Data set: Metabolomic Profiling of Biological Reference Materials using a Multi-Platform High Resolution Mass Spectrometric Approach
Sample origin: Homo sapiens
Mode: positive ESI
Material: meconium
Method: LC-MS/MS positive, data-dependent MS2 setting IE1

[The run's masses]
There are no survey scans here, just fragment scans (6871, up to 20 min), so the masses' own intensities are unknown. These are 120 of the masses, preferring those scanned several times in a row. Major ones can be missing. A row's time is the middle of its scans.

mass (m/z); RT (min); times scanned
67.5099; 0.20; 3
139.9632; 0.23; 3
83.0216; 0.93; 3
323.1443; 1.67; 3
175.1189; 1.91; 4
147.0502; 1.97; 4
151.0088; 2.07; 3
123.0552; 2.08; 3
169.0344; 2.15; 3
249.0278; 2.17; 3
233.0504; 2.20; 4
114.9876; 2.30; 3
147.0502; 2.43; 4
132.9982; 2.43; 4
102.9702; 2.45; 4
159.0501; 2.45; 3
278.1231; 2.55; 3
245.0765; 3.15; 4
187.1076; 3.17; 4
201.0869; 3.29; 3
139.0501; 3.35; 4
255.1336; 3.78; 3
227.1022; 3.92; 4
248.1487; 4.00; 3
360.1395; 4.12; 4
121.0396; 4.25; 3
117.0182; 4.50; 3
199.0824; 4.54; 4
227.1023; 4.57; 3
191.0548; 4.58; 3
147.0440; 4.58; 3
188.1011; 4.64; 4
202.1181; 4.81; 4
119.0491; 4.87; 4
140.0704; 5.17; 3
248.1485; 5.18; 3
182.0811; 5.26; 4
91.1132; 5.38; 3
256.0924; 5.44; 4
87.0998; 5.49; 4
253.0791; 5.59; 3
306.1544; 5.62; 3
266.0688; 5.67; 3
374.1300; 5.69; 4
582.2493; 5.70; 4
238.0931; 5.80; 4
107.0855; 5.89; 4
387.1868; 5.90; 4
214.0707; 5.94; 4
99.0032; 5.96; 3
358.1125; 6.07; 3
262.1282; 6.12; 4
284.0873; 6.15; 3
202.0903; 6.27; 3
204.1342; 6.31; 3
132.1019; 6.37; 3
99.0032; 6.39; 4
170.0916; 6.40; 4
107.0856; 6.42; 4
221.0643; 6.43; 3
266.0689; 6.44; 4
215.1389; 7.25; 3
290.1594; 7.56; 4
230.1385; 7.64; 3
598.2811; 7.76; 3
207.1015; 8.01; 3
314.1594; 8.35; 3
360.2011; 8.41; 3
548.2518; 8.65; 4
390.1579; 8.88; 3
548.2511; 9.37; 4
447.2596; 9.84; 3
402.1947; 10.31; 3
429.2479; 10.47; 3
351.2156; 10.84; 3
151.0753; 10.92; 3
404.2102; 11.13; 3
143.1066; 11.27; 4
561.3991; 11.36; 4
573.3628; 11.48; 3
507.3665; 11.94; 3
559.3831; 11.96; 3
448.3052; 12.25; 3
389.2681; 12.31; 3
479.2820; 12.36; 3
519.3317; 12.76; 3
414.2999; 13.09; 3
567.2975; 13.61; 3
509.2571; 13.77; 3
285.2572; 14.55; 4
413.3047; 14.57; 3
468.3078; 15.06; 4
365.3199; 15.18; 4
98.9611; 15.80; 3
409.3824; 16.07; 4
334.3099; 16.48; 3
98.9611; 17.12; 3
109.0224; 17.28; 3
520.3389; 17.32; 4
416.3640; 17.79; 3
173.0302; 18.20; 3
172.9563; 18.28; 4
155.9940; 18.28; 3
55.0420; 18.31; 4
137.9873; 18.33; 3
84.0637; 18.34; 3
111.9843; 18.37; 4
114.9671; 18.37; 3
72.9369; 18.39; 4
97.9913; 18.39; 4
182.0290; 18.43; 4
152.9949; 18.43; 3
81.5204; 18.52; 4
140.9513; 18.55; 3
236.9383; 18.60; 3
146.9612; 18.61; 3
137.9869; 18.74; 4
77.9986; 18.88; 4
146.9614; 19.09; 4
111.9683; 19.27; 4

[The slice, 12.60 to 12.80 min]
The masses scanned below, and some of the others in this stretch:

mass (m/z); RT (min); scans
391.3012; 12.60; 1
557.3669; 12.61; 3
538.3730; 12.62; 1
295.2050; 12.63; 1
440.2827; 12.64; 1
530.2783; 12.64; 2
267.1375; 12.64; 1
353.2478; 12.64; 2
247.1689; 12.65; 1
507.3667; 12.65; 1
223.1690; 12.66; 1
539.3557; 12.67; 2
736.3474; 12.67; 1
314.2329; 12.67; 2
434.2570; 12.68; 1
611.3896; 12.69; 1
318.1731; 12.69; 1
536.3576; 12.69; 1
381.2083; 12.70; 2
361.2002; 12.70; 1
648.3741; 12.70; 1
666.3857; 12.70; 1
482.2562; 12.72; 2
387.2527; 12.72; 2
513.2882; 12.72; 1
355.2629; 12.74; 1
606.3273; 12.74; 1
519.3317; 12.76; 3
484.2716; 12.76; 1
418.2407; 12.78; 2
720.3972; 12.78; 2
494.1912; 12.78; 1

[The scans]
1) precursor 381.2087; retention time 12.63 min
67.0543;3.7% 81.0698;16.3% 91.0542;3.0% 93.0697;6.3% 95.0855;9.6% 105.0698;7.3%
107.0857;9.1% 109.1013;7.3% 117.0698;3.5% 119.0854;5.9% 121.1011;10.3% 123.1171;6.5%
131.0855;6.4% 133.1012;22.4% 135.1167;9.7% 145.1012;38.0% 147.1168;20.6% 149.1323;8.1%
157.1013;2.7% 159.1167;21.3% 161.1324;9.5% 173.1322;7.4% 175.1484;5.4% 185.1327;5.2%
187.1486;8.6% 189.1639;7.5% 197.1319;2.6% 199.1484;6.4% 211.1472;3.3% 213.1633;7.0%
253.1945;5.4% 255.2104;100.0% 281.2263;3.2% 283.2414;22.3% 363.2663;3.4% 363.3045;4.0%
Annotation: Best ion formula, uncertain: C21H33O4S+.
Annotated peaks: 81.0698 C6H9+ | 93.0697 C7H9+ | 95.0855 C7H11+ | 105.0698 C8H9+ | 107.0857 C8H11+ | 109.1013 C8H13+ | 119.0854 C9H11+ | 121.1011 C9H13+ | 123.1171 C9H15+ | 131.0855 C10H11+ | 133.1012 C10H13+ | 135.1167 C10H15+ | 145.1012 C11H13+ | 147.1168 C11H15+ | 149.1323 C11H17+ | 159.1167 C12H15+ | 161.1324 C12H17+ | 173.1322 C13H17+ | 175.1484 C13H19+ | 185.1327 C14H17+ loss of C7H16O4S | 187.1486 C14H19+ loss of C7H14O4S | 189.1639 C14H21+ loss of C7H12O4S | 199.1484 C15H19+ loss of C6H14O4S | 213.1633 C16H21+ loss of C5H12O4S | 253.1945 C19H25+ | 255.2104 C19H27+ loss of C2H6O4S | 283.2414 C21H31+ loss of H2O4S

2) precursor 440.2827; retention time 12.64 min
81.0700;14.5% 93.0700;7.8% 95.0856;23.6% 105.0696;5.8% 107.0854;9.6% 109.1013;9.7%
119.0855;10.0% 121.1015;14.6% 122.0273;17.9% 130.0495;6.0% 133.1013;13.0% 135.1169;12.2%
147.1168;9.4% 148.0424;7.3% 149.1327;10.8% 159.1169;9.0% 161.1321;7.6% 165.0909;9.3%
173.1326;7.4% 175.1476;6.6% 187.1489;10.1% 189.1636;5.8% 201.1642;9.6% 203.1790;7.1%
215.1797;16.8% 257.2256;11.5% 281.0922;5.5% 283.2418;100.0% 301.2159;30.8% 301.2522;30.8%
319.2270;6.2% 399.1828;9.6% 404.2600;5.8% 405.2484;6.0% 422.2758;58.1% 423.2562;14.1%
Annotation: Best ion formula, uncertain: C24H42NO4S+.
Annotated peaks: 81.0700 C6H9+ | 93.0700 C7H9+ | 95.0856 C7H11+ | 105.0696 C8H9+ | 107.0854 C8H11+ | 109.1013 C8H13+ | 119.0855 C9H11+ | 121.1015 C9H13+ | 122.0273 C3H8NO2S+ | 130.0495 C5H8NO3+ | 133.1013 C10H13+ | 135.1169 C10H15+ | 147.1168 C11H15+ | 148.0424 C5H10NO2S+ | 149.1327 C11H17+ | 159.1169 C12H15+ | 161.1321 C12H17+ | 165.0909 C10H13O2+ | 173.1326 C13H17+ | 175.1476 C13H19+ | 187.1489 C14H19+ | 189.1636 C14H21+ | 201.1642 C15H21+ | 203.1790 C15H23+ | 215.1797 C16H23+ | 257.2256 C19H29+ loss of C5H13NO4S | 283.2418 C21H31+ | 301.2159 C20H29O2+ | 301.2522 C21H33O+ loss of C3H9NO3S | 319.2270 C20H31O3+ loss of C4H11NOS | 423.2562 C24H39O4S+ loss of NH3

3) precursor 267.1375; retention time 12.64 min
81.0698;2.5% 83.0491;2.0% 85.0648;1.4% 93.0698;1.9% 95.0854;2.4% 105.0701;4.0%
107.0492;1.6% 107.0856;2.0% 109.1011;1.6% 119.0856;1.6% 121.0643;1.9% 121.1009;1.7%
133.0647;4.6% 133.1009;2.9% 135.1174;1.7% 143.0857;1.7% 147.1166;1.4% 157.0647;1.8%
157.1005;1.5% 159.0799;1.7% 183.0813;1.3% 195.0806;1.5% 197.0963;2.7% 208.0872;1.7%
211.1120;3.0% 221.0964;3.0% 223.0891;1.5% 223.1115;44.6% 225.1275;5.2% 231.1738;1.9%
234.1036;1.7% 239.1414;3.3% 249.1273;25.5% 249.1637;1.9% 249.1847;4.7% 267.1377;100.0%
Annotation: Composition C18H19O2+; not identified further.
Annotated peaks: 81.0698 C6H9+ loss of C12H10O2 | 83.0491 C5H7O+ loss of C13H12O | 93.0698 C7H9+ loss of C11H10O2 | 95.0854 C7H11+ loss of C11H8O2 | 105.0701 C8H9+ loss of C10H10O2 | 107.0856 C8H11+ loss of C10H8O2 | 121.0643 C8H9O+ loss of C10H10O | 133.0647 C9H9O+ loss of C9H10O | 133.1009 C10H13+ loss of C8H6O2 | 197.0963 C14H13O+ loss of C4H6O | 211.1120 C15H15O+ loss of C3H4O | 221.0964 C16H13O+ loss of C2H6O | 223.1115 C16H15O+ loss of C2H4O | 225.1275 C16H17O+ loss of C2H2O | 249.1273 C18H17O+ loss of H2O | 267.1377 C18H19O2+ precursor

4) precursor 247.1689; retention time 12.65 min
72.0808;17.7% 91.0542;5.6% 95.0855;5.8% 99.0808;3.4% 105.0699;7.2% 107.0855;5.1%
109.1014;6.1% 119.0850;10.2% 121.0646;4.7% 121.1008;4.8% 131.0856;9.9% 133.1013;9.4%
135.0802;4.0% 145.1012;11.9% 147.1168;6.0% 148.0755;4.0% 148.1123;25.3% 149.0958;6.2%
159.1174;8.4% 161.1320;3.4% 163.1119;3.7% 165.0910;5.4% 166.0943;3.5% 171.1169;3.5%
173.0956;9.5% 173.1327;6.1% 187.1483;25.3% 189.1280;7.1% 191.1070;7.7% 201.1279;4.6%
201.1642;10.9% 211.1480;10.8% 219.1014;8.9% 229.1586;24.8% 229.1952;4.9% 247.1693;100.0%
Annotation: Composition C16H23O2+; not identified further.
Annotated peaks: 91.0542 C7H7+ loss of C9H16O2 | 95.0855 C7H11+ loss of C9H12O2 | 99.0808 C6H11O+ loss of C10H12O | 105.0699 C8H9+ loss of C8H14O2 | 107.0855 C8H11+ loss of C8H12O2 | 109.1014 C8H13+ loss of C8H10O2 | 119.0850 C9H11+ loss of C7H12O2 | 121.0646 C8H9O+ loss of C8H14O | 121.1008 C9H13+ loss of C7H10O2 | 131.0856 C10H11+ loss of C6H12O2 | 133.1013 C10H13+ loss of C6H10O2 | 135.0802 C9H11O+ loss of C7H12O | 145.1012 C11H13+ loss of C5H10O2 | 147.1168 C11H15+ loss of C5H8O2 | 149.0958 C10H13O+ loss of C6H10O | 159.1174 C12H15+ loss of C4H8O2 | 161.1320 C12H17+ loss of C4H6O2 | 163.1119 C11H15O+ loss of C5H8O | 165.0910 C10H13O2+ loss of C6H10 | 171.1169 C13H15+ loss of C3H8O2 | 173.0956 C12H13O+ loss of C4H10O | 173.1327 C13H17+ loss of C3H6O2 | 187.1483 C14H19+ loss of C2H4O2 | 189.1280 C13H17O+ loss of C3H6O | 191.1070 C12H15O2+ loss of C4H8 | 201.1279 C14H17O+ loss of C2H6O | 201.1642 C15H21+ loss of CH2O2 | 211.1480 C16H19+ loss of 2 H2O | 229.1586 C16H21O+ loss of H2O | 247.1693 C16H23O2+ precursor

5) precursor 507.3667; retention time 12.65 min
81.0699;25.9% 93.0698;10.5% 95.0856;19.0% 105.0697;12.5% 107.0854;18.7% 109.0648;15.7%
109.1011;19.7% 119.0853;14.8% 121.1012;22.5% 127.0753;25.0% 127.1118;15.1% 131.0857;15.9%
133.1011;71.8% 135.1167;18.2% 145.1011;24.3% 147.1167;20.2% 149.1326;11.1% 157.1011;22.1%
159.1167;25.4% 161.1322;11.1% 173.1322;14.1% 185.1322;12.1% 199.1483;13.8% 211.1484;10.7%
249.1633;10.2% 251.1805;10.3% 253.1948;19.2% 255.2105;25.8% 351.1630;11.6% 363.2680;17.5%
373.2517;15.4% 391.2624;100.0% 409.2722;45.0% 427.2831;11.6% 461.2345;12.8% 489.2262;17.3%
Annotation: Best ion formula, uncertain: C30H51O6+.
Annotated peaks: 81.0699 C6H9+ | 93.0698 C7H9+ | 95.0856 C7H11+ | 105.0697 C8H9+ | 107.0854 C8H11+ | 109.0648 C7H9O+ | 109.1011 C8H13+ | 119.0853 C9H11+ | 121.1012 C9H13+ | 127.0753 C7H11O2+ | 127.1118 C8H15O+ | 131.0857 C10H11+ | 133.1011 C10H13+ | 135.1167 C10H15+ | 145.1011 C11H13+ | 147.1167 C11H15+ | 149.1326 C11H17+ | 157.1011 C12H13+ | 159.1167 C12H15+ | 161.1322 C12H17+ | 173.1322 C13H17+ | 185.1322 C14H17+ | 199.1483 C15H19+ | 211.1484 C16H19+ | 249.1633 C19H21+ | 253.1948 C19H25+ | 255.2105 C19H27+ | 391.2624 C27H35O2+ | 409.2722 C27H37O3+ | 427.2831 C27H39O4+
Ranked candidates for C30H50O6 [M+H]+: Gymnemagenin, CC1(C)CC2C3=CCC4C5(C)CCC(O)C(C)(CO)C5CCC4(C)C3(C)CC(O)C2(CO)C(O)C1O: 0.14 | other: 0.86

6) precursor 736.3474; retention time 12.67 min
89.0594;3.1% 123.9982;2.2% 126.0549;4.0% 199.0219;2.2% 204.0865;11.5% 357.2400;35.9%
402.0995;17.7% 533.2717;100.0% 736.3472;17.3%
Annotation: Best ion formula, uncertain: C35H55NNaO14+. This ion alone may not settle the call.
Annotated peaks: 126.0549 C6H8NO2+ | 204.0865 C8H14NO5+ | 357.2400 C21H34NaO3+ | 402.0995 C14H21NNaO11+ | 533.2717 C27H42NaO9+ | 736.3472 C35H55NNaO14+ precursor

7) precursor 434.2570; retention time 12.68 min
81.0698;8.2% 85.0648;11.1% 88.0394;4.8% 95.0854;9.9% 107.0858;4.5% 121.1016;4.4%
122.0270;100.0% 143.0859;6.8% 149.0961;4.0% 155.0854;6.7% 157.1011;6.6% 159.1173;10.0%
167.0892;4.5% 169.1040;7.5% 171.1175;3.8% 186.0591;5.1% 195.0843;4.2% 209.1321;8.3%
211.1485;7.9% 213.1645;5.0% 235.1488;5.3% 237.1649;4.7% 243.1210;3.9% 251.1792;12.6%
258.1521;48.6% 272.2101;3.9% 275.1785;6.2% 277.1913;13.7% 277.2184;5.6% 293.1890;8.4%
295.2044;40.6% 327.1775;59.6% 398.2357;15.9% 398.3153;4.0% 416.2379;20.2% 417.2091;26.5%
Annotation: Ion C21H40NO6S+, likely [M+H]+ of C21H39NO6S; structure open. This scan alone may not settle the call.
Annotated peaks: 81.0698 C6H9+ | 85.0648 C5H9O+ | 88.0394 C3H6NO2+ | 95.0854 C7H11+ | 107.0858 C8H11+ | 121.1016 C9H13+ | 122.0270 C3H8NO2S+ | 143.0859 C11H11+ | 149.0961 C10H13O+ | 155.0854 C12H11+ | 157.1011 C12H13+ | 159.1173 C12H15+ | 167.0892 C10H15S+ | 169.1040 C10H17S+ | 186.0591 C8H12NO2S+ | 195.0843 C11H15OS+ | 209.1321 C16H17+ | 211.1485 C16H19+ | 213.1645 C16H21+ | 235.1488 C18H19+ | 251.1792 C19H23+ | 258.1521 C13H24NO2S+ loss of C8H16O4 | 398.2357 C21H36NO4S+ loss of 2 H2O

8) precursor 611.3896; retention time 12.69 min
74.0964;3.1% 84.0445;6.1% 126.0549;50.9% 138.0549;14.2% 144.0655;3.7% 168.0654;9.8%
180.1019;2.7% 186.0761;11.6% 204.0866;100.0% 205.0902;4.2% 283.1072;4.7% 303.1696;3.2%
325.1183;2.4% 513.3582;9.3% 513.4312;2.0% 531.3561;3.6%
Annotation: Ion C32H55N2O9+, likely [M+NH4]+ of C32H51NO9; structure open.
Annotated peaks: 84.0445 C4H6NO+ | 126.0549 C6H8NO2+ | 138.0549 C7H8NO2+ | 168.0654 C8H10NO3+ | 186.0761 C8H12NO4+ | 204.0866 C8H14NO5+ | 283.1072 C16H15N2O3+

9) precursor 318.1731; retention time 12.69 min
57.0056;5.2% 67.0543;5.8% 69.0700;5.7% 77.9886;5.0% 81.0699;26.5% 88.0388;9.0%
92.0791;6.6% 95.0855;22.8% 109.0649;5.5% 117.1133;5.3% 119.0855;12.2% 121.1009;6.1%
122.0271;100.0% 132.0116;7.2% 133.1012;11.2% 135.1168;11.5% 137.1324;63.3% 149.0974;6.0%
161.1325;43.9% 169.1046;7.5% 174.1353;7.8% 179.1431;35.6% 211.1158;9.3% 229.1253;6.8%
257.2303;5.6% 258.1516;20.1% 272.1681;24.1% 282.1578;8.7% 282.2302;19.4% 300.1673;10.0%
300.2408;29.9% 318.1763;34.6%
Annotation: Ion C15H28NO4S+, likely [M+H]+ of C15H27NO4S; structure open.
Annotated peaks: 67.0543 C5H7+ | 69.0700 C5H9+ | 81.0699 C6H9+ | 88.0388 C3H6NO2+ | 95.0855 C7H11+ | 109.0649 C7H9O+ | 119.0855 C9H11+ | 121.1009 C9H13+ loss of C6H15NO4S | 122.0271 C3H8NO2S+ loss of C12H20O2 | 132.0116 C4H6NO2S+ loss of C11H22O2 | 133.1012 C10H13+ | 135.1168 C10H15+ loss of C5H13NO4S | 137.1324 C10H17+ loss of C5H11NO4S | 161.1325 C12H17+ | 169.1046 C10H17S+ loss of C5H11NO4 | 179.1431 C12H19O+ loss of C3H9NO3S | 211.1158 C12H19OS+ loss of C3H9NO3 | 229.1253 C12H21O2S+ loss of C3H7NO2 | 258.1516 C13H24NO2S+ loss of C2H4O2 | 272.1681 C14H26NO2S+ loss of CH2O2 | 318.1763 C15H28NO4S+ precursor
Ranked candidates for C15H27NO4S [M+H]+: CCCCCCC=CCC(CC(=O)O)SCC(N)C(=O)O (in silico): 0.16 | other: 0.84

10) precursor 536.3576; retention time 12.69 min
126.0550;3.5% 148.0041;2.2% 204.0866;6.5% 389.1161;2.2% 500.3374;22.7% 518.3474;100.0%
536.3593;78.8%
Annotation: Best ion formula, uncertain: C30H50NO7+.
Annotated peaks: 204.0866 C8H14NO5+ | 500.3374 C30H46NO5+ loss of 2 H2O | 518.3474 C30H48NO6+ loss of H2O | 536.3593 C30H50NO7+ precursor
Ranked candidates for C30H49NO7 [M+H]+: Melearoride B, CCCC(O)CC1CCC(C)CCCCC(=O)N(C)C(Cc2ccc(OCC(O)C(C)(C)O)cc2)C(=O)O1: 0.07 | CNCCC(C)C(C)C(O)C1OC2CC3(O)C4=CC(=O)C5CC(O)C(O)CC5(C)C4CCC3(C)C2C1(C)O: 0.03 | other: 0.90

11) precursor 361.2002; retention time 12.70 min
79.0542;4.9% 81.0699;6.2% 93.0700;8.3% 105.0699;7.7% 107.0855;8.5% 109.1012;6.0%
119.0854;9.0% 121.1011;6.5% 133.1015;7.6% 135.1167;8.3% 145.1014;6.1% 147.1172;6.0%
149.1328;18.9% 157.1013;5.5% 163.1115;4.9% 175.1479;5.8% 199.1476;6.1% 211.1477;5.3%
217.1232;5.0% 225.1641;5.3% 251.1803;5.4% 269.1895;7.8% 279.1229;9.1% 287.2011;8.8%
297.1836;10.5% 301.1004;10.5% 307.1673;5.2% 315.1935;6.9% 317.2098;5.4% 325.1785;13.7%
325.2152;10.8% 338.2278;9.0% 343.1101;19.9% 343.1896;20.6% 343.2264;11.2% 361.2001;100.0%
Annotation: Composition C21H29O5+; not identified further.
Annotated peaks: 79.0542 C6H7+ | 81.0699 C6H9+ | 93.0700 C7H9+ | 105.0699 C8H9+ | 107.0855 C8H11+ | 109.1012 C8H13+ | 119.0854 C9H11+ | 121.1011 C9H13+ | 133.1015 C10H13+ | 135.1167 C10H15+ | 145.1014 C11H13+ | 147.1172 C11H15+ | 149.1328 C11H17+ | 157.1013 C12H13+ | 163.1115 C11H15O+ loss of C10H14O4 | 175.1479 C13H19+ loss of C8H10O5 | 199.1476 C15H19+ loss of C6H10O5 | 211.1477 C16H19+ loss of C5H10O5 | 217.1232 C14H17O2+ loss of C7H12O3 | 225.1641 C17H21+ loss of C4H8O5 | 251.1803 C19H23+ loss of C2H6O5 | 269.1895 C19H25O+ loss of C2H4O4 | 279.1229 C15H19O5+ loss of C6H10 | 287.2011 C19H27O2+ loss of C2H2O3 | 343.1896 C21H27O4+ loss of H2O | 361.2001 C21H29O5+ precursor

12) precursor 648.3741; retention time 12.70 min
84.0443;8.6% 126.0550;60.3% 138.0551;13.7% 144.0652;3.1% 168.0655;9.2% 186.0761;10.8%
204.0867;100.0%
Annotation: Ranked ion formulas (unconfirmed): C35H54NO10+ 0.79. If C35H54NO10+: assigned product ions: 204.0867 C8H14NO5+, 186.0761 C8H12NO4+, 168.0655 C8H10NO3+. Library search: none.

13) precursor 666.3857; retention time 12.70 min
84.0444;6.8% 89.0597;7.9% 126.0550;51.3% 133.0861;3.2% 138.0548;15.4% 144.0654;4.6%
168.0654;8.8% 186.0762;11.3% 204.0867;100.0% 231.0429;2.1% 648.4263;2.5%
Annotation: Best ion formula, uncertain: C35H56NO11+.
Annotated peaks: 84.0444 C4H6NO+ | 89.0597 C4H9O2+ | 126.0550 C6H8NO2+ | 138.0548 C7H8NO2+ | 144.0654 C6H10NO3+ | 168.0654 C8H10NO3+ | 186.0762 C8H12NO4+ | 204.0867 C8H14NO5+

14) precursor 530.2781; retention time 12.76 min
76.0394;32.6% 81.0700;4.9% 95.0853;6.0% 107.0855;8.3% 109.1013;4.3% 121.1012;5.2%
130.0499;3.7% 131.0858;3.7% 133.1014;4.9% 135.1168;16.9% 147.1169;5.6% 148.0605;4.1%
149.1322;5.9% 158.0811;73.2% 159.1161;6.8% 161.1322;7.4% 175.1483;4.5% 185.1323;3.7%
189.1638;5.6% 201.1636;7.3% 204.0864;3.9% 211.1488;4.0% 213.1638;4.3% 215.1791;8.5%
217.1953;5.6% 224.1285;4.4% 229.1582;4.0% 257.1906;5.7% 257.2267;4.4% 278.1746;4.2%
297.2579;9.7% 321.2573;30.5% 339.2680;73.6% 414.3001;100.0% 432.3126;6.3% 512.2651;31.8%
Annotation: Composition C26H44NO8S+; not identified further.
Annotated peaks: 76.0394 C2H6NO2+ | 81.0700 C6H9+ | 95.0853 C7H11+ | 107.0855 C8H11+ | 109.1013 C8H13+ | 121.1012 C9H13+ | 133.1014 C10H13+ | 135.1168 C10H15+ | 147.1169 C11H15+ | 148.0605 C5H10NO4+ | 149.1322 C11H17+ | 158.0811 C7H12NO3+ | 159.1161 C12H15+ | 161.1322 C12H17+ | 175.1483 C13H19+ | 189.1638 C14H21+ | 201.1636 C15H21+ | 211.1488 C16H19+ | 213.1638 C16H21+ | 215.1791 C16H23+ | 217.1953 C16H25+ | 224.1285 C12H18NO3+ | 229.1582 C16H21O+ | 257.1906 C18H25O+ | 257.2267 C19H29+ | 278.1746 C16H24NO3+ | 297.2579 C22H33+ | 321.2573 C24H33+ | 339.2680 C24H35O+

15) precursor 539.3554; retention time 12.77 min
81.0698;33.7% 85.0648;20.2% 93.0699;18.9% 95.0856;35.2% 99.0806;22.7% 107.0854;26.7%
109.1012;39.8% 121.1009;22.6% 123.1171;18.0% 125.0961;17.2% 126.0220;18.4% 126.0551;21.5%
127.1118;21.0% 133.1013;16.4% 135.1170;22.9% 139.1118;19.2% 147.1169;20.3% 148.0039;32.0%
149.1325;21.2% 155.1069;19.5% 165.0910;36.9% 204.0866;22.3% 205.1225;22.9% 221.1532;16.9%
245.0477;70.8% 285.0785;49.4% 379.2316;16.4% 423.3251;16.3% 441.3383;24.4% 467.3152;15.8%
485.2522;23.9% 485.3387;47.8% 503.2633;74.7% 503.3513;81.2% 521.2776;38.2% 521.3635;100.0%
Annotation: Fragments with one fitting formula: 155.1069 C9H15O2+, 149.1325 C11H17+, 147.1169 C11H15+, 139.1118 C9H15O+, 135.1170 C10H15+, 133.1013 C10H13+, 127.1118 C8H15O+, 126.0551 C6H8NO2+, 125.0961 C8H13O+, 123.1171 C9H15+, 121.1009 C9H13+, 109.1012 C8H13+, 107.0854 C8H11+, 99.0806 C6H11O+, 95.0856 C7H11+, 93.0699 C7H9+, 85.0648 C5H9O+, 81.0698 C6H9+. No formula scored well. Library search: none.

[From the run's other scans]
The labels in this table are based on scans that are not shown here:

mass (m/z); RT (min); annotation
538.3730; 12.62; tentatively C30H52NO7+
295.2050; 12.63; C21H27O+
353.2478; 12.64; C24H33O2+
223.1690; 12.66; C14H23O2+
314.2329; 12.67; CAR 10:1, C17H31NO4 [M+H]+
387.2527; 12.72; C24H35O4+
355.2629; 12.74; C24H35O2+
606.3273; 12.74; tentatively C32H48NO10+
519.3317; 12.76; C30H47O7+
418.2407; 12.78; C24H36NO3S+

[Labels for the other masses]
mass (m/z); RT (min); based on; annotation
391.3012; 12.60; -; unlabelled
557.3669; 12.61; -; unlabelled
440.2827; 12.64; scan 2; tentatively C24H42NO4S+
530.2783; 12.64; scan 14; C26H44NO8S+
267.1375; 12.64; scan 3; C18H19O2+
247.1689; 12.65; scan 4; C16H23O2+
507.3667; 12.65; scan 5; tentatively C30H51O6+
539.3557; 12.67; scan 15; unlabelled
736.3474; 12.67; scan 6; tentatively C35H55NNaO14+
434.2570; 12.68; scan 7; probably C21H39NO6S [M+H]+
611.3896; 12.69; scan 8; probably C32H51NO9 [M+NH4]+
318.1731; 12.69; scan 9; probably C15H27NO4S [M+H]+
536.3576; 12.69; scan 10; tentatively C30H50NO7+
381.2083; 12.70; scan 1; tentatively C21H33O4S+
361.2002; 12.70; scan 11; C21H29O5+
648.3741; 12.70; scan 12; unlabelled
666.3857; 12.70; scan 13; tentatively C35H56NO11+
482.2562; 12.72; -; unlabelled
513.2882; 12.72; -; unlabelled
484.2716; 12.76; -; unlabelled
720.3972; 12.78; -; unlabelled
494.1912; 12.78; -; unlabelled